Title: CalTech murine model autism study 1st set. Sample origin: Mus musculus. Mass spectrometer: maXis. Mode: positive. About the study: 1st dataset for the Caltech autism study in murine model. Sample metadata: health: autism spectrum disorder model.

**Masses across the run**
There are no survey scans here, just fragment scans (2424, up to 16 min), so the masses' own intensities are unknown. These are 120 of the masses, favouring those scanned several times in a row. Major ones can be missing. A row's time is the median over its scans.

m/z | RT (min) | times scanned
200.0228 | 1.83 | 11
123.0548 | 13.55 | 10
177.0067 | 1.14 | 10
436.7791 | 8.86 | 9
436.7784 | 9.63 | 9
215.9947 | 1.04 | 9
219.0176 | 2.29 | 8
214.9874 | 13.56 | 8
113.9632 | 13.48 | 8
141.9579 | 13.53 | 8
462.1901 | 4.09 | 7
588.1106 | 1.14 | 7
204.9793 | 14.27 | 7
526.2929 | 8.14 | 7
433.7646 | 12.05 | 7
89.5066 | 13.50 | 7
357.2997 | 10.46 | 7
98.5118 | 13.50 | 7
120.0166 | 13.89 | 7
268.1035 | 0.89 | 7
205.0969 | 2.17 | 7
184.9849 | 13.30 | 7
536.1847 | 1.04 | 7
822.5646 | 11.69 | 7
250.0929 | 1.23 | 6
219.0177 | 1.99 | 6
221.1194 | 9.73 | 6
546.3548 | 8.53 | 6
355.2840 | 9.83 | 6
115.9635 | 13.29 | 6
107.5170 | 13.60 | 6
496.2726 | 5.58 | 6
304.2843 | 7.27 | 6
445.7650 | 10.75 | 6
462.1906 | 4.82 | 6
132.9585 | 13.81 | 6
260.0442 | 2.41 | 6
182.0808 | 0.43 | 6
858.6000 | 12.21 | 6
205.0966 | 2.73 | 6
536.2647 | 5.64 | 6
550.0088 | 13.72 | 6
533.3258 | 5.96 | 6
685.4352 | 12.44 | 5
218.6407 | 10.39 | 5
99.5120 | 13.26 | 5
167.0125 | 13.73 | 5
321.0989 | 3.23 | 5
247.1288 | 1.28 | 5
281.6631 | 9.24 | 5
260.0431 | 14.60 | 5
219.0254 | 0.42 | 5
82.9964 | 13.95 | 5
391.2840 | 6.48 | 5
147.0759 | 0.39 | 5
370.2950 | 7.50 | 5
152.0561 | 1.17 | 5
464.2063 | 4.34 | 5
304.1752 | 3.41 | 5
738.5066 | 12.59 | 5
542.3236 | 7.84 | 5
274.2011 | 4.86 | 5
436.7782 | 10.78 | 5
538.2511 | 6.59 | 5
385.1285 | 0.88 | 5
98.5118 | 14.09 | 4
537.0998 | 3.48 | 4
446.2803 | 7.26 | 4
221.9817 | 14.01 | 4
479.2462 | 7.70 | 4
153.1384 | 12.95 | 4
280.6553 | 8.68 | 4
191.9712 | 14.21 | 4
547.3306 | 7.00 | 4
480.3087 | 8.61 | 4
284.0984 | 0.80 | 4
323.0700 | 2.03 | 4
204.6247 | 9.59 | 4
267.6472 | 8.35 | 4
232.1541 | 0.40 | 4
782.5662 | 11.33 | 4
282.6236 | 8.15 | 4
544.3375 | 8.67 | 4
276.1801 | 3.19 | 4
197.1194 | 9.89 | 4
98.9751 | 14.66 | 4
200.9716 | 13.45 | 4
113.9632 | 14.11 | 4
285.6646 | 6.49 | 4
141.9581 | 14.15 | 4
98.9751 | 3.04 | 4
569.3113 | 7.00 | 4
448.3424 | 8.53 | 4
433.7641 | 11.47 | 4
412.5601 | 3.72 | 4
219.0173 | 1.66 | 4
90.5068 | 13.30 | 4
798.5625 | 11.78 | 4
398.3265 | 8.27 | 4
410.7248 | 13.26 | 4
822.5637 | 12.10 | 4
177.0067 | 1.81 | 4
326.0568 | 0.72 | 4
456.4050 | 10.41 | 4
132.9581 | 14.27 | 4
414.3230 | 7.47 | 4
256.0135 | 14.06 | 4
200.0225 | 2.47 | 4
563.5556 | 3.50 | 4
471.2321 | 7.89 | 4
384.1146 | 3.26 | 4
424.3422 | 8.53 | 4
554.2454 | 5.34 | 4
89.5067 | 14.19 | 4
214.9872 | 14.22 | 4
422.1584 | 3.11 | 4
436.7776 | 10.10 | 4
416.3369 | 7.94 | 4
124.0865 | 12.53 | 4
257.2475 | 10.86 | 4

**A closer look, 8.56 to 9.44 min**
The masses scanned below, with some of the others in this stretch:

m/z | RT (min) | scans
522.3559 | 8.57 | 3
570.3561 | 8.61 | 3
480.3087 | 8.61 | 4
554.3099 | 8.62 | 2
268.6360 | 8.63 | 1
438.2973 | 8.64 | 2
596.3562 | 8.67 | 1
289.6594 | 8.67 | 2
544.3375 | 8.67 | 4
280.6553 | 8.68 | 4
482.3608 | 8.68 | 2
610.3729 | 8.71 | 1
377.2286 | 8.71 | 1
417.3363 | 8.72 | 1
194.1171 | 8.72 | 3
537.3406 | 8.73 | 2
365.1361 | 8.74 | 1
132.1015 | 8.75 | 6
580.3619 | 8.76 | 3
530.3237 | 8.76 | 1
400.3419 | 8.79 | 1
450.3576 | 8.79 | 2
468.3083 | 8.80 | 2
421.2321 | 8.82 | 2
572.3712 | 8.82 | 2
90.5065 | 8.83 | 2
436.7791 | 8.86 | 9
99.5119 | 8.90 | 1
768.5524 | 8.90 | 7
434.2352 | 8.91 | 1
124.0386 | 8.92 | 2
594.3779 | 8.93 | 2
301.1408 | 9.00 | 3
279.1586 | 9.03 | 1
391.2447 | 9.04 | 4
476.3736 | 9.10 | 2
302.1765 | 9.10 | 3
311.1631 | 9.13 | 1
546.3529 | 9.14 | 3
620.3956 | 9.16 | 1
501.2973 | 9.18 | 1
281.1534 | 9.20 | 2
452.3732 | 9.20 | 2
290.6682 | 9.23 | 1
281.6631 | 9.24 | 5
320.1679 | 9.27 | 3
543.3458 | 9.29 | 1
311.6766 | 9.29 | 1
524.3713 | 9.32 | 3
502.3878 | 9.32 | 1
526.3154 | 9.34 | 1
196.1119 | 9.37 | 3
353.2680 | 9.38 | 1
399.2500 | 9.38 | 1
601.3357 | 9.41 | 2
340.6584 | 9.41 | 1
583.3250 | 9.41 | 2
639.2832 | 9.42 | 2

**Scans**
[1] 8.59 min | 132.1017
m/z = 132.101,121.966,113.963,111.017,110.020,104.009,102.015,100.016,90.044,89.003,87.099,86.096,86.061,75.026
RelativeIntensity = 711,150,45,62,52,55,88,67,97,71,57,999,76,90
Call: Fragments: 86.096 C5H12N+, 86.061 C4H8NO+. Likely formula C6H13NO2 ([M+H]+, ion C6H14NO2+). Class: Carboxylic acids and derivatives.
Ranked candidates for C6H13NO2 [M+H]+: Leucine, CC(C)CC(N)C(=O)O 0.13; Isoleucine, CCC(C)C(N)C(=O)O 0.04; none of these 0.83

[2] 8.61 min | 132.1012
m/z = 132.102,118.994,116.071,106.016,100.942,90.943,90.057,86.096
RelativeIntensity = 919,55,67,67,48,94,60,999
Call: Assigned ions: 116.071 C5H10NO2+, 86.096 C5H12N+. Likely formula C6H13NO2 ([M+H]+, ion C6H14NO2+).
Ranked candidates for C6H13NO2 [M+H]+: Isoleucine, CCC(C)C(N)C(=O)O 0.20; Leucine, CC(C)CC(N)C(=O)O 0.05; none of these 0.75

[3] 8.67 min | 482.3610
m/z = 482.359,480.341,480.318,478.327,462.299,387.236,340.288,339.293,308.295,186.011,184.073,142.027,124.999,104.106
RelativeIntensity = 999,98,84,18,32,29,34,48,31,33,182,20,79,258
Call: Tentatively the lipid LPC O-16:0 (C24H52NO6P, [M+H]+). A better scan would help confirm this.

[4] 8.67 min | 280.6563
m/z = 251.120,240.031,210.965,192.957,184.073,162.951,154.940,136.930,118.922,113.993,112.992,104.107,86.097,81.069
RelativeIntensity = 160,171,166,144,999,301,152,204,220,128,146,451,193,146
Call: Likely inorganic or metal-containing ion. A better scan would help confirm this.

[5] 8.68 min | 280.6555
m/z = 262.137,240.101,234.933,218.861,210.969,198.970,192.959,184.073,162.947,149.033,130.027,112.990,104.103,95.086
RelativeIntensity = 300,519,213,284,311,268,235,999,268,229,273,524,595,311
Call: Likely inorganic or metal-containing ion. A better scan would help confirm this.

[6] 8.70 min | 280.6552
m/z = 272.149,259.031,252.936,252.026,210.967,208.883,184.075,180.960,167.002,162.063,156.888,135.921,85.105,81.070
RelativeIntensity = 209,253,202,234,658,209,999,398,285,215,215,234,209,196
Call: Likely inorganic or metal-containing ion. A better scan would help confirm this.

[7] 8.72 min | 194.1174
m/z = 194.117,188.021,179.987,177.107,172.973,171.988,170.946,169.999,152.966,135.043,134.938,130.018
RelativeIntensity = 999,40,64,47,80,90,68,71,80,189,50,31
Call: Ion formula probably C11H16NO2+.

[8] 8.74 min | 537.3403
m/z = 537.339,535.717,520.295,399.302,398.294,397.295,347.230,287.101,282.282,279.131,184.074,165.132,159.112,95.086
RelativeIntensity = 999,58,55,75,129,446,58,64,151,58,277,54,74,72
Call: Small ions: 95.086 C7H11+.

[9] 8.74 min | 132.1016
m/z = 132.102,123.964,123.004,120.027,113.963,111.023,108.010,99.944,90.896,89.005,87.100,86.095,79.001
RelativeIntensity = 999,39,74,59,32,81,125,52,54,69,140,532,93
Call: Likely formula C6H13NO2 ([M+H]+, ion C6H14NO2+).

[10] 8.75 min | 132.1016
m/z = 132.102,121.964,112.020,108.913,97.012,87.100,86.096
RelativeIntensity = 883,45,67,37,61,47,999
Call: Tentatively Leucine, CC(C)CC(N)C(=O)O or a related isomer (C6H13NO2, [M+H]+). Class: Carboxylic acids and derivatives.

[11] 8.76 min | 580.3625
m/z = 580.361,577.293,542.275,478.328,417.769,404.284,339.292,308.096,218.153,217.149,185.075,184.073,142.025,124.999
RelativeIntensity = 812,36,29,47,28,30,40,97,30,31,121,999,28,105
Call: Ion formula probably C28H55NO9P+. A better scan would help confirm this.

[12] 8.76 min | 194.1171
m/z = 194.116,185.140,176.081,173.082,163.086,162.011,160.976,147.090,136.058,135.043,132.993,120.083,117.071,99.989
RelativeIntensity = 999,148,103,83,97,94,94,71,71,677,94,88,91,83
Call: Ion formula probably C11H16NO2+.

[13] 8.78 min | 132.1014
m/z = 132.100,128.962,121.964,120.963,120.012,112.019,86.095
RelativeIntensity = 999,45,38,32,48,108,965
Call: Ranked ion formulas (unconfirmed): C6H14NO2+ 0.47. Losses from the precursor: CH2O2 to 86.095. Small ions: 86.095 C5H12N+.

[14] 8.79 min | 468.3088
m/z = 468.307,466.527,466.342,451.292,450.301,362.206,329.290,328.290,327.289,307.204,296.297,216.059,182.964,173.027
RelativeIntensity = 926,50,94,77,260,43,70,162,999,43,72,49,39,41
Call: Fragment formulas: 327.289 C20H39O3+, 307.204 C15H32O4P+. Level 3: LPE 17:0 | C22H46NO7P | [M+H]+.

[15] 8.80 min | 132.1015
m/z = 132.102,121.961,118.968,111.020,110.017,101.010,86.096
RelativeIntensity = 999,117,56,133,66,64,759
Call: Likely formula C6H13NO2 ([M+H]+, ion C6H14NO2+). Class: Carboxylic acids and derivatives. A better scan would help confirm this.

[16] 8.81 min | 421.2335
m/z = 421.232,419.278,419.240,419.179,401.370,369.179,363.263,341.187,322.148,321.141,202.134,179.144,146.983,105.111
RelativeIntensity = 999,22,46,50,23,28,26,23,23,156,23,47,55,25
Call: Ion formula probably C18H39NaO7P+. A better scan would help confirm this.

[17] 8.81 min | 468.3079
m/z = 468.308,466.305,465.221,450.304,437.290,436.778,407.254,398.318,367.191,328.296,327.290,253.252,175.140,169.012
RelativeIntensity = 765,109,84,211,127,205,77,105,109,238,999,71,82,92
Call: Assigned ions: 407.254 C20H40O6P+, 327.290 C20H39O3+. Level 3: LPE 17:0 | C22H46NO7P | [M+H]+.

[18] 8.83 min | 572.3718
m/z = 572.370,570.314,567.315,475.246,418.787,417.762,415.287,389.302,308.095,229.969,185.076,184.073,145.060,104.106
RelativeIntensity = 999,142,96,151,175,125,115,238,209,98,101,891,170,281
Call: Assigned ions: 389.302 C25H41O3+, 184.073 C5H15NO4P+, 104.106 C5H14NO+. Fragments are those of a lysophosphatidylcholine. Mass fits LPC 22:4, C30H54NO7P, as [M+H]+.

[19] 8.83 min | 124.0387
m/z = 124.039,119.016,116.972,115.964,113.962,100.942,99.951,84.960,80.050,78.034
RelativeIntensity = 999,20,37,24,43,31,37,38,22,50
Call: Peaks explained: 80.050 C5H6N+, 78.034 C5H4N+. [M+H]+ of C6H5NO2; best candidate, uncertain: nicotinic acid, O=C(O)c1cccnc1.

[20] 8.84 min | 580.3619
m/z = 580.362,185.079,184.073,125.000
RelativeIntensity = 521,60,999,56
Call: Peaks explained: 184.073 C5H15NO4P+, 125.000 C2H6O4P+. Likely formula C28H54NO9P ([M+H]+, ion C28H55NO9P+). Class: Glycerophospholipids.

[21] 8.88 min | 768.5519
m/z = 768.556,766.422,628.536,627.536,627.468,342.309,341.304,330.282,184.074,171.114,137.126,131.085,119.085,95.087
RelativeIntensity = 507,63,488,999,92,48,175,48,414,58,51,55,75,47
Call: Peaks explained: 627.536 C41H71O4+, 184.074 C5H15NO4P+. The ion is C43H79NO8P+. Class: Glycerophospholipids.

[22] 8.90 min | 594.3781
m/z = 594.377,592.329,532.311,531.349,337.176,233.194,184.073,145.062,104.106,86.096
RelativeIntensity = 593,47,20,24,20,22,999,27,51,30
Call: Fragments: 184.073 C5H15NO4P+, 104.106 C5H14NO+. Tentatively the lipid PC 21:1;O (C29H56NO9P, [M+H]+).

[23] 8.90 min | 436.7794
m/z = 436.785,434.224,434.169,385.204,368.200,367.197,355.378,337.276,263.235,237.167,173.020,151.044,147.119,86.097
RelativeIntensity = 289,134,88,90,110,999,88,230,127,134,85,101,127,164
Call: Small ions: 86.097 C5H12N+.

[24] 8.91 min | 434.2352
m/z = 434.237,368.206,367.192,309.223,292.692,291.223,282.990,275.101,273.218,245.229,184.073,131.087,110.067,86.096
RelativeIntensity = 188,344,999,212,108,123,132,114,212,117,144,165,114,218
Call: Small ions: 86.096 C5H12N+.

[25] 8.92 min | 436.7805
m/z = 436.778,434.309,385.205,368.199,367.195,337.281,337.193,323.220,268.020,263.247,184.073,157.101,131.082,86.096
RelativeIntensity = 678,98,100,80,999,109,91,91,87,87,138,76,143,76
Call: Small ions: 157.101 C12H13+, 86.096 C5H12N+.

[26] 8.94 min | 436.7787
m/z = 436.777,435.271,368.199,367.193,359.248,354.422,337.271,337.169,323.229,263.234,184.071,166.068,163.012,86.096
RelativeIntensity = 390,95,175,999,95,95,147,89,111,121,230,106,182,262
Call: Small ions: 86.096 C5H12N+.

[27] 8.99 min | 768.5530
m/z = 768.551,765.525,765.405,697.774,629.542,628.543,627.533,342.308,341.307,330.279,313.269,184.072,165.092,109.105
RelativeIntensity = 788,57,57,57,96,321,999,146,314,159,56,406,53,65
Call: Assigned ions: 627.533 C41H71O4+, 184.072 C5H15NO4P+. The ion is C43H79NO8P+. Class: Glycerophospholipids.

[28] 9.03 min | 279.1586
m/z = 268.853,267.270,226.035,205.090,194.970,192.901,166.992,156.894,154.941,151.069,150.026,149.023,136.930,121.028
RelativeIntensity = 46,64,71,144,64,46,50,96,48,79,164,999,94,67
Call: Assigned product ions: 149.023 C8H5O3+, 121.028 C7H5O2+. Likely formula C16H22O4 ([M+H]+, ion C16H23O4+). Class: Benzene and substituted derivatives.
Ranked candidates for C16H22O4 [M+H]+: Dibutyl phthalate, CCCCOC(=O)c1ccccc1C(=O)OCCCC 0.26; Diisobutyl phthalate, CC(C)COC(=O)c1ccccc1C(=O)OCC(C)C 0.04; none of these 0.70

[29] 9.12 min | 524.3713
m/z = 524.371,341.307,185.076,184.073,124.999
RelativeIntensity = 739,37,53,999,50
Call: The ion is C26H55NO7P+. Class: Glycerophospholipids.

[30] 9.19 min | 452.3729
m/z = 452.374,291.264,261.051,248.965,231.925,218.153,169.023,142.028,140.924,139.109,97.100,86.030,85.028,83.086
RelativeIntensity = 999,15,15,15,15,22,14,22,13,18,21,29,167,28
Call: Fragment formulas: 218.153 C14H20NO+, 97.100 C7H13+, 85.028 C4H5O2+, 83.086 C6H11+. The ion is C27H50NO4+. Class: Fatty Acyls.

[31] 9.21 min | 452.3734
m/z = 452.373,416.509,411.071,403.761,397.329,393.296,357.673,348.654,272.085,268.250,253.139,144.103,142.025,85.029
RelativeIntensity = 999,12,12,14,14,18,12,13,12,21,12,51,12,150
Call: CAR 20:2, C27H49NO4, [M+H]+; acylcarnitine by its class-specific fragments.

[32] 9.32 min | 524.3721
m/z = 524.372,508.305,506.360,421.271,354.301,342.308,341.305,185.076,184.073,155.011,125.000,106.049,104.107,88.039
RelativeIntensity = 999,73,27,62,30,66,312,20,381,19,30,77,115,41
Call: Assigned ions: 421.271 C21H42O6P+, 341.305 C21H41O3+, 184.073 C5H15NO4P+, 106.049 C3H8NO3+, 104.107 C5H14NO+, 88.039 C3H6NO2+. Lipid: LPC 18:0 (C26H54NO7P, [M+H]+). Branching and the place of the chain on the backbone are not determined.

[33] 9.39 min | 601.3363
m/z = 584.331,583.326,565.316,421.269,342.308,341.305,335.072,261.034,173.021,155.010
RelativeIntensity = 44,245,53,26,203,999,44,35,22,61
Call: Assigned ions: 583.326 C27H52O11P+, 341.305 C21H41O3+, 155.010 C3H8O5P+. [M+H]+ of LPI 18:0, C27H53O12P.

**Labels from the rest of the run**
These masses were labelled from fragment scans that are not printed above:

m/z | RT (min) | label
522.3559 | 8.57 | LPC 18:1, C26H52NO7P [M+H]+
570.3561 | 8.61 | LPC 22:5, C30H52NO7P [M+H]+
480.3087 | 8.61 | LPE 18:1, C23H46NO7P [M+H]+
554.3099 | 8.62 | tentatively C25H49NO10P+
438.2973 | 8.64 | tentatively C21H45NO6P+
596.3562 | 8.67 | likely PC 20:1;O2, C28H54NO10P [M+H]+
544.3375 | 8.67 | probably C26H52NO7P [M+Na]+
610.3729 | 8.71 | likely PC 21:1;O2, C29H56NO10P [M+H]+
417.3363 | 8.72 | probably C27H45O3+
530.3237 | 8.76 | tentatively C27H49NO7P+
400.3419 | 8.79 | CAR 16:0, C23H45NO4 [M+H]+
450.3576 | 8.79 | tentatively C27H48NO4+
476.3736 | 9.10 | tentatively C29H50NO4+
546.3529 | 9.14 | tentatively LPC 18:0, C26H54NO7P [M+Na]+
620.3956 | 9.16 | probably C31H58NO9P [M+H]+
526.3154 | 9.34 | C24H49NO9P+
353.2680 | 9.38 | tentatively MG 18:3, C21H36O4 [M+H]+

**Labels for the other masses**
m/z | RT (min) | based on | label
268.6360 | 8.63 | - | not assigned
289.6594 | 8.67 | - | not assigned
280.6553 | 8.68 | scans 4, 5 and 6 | probably an inorganic or metal-containing ion
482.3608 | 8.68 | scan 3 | tentatively LPC O-16:0, C24H52NO6P [M+H]+
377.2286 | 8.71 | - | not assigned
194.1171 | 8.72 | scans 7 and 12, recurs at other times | tentatively C11H16NO2+ (perhaps background, or a peak's tail)
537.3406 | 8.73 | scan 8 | not assigned
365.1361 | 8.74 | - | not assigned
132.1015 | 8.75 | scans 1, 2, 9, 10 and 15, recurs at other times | tentatively Leucine or an isomer, C6H13NO2 [M+H]+ (perhaps background, or a peak's tail)
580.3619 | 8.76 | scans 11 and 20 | probably C28H54NO9P [M+H]+
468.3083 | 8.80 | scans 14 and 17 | LPE 17:0, C22H46NO7P [M+H]+
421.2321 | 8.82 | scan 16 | tentatively C18H39NaO7P+
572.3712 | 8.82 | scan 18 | LPC 22:4, C30H54NO7P [M+H]+
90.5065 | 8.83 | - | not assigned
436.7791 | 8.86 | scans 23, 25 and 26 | not assigned
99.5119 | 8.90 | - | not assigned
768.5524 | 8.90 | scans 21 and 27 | C43H79NO8P+
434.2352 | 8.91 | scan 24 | not assigned
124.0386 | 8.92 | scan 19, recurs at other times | tentatively nicotinic acid, C6H5NO2 [M+H]+ (perhaps background, or a peak's tail)
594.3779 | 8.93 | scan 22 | tentatively PC 21:1;O, C29H56NO9P [M+H]+
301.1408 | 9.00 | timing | probably [M+Na]+ of the molecule that gives 279.1586 (C16H22O4)
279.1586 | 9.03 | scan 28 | probably C16H22O4 [M+H]+
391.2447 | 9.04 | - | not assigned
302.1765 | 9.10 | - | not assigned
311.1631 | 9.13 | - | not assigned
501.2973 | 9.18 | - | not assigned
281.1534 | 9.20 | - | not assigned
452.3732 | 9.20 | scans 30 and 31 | CAR 20:2, C27H49NO4 [M+H]+
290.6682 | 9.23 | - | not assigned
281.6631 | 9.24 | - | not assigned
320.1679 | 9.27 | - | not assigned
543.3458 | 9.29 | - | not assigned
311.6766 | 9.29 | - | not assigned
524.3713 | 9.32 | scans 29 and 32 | LPC 18:0, C26H54NO7P [M+H]+
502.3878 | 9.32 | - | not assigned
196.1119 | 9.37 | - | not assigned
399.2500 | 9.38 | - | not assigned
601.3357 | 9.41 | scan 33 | LPI 18:0, C27H53O12P [M+H]+
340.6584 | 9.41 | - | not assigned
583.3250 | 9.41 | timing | probably [M+H-H2O]+ of the molecule that gives 601.3357 (LPI 18:0)
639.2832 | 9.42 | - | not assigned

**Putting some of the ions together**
- At 9.03 min, 2 masses probably come from one molecule, C16H22O4: 279.1586 [M+H]+ and 301.1408 [M+Na]+.
- At 9.41 min, 2 masses probably come from one molecule, LPI 18:0 (C27H53O12P): 601.3357 [M+H]+ and 583.3250 [M+H-H2O]+.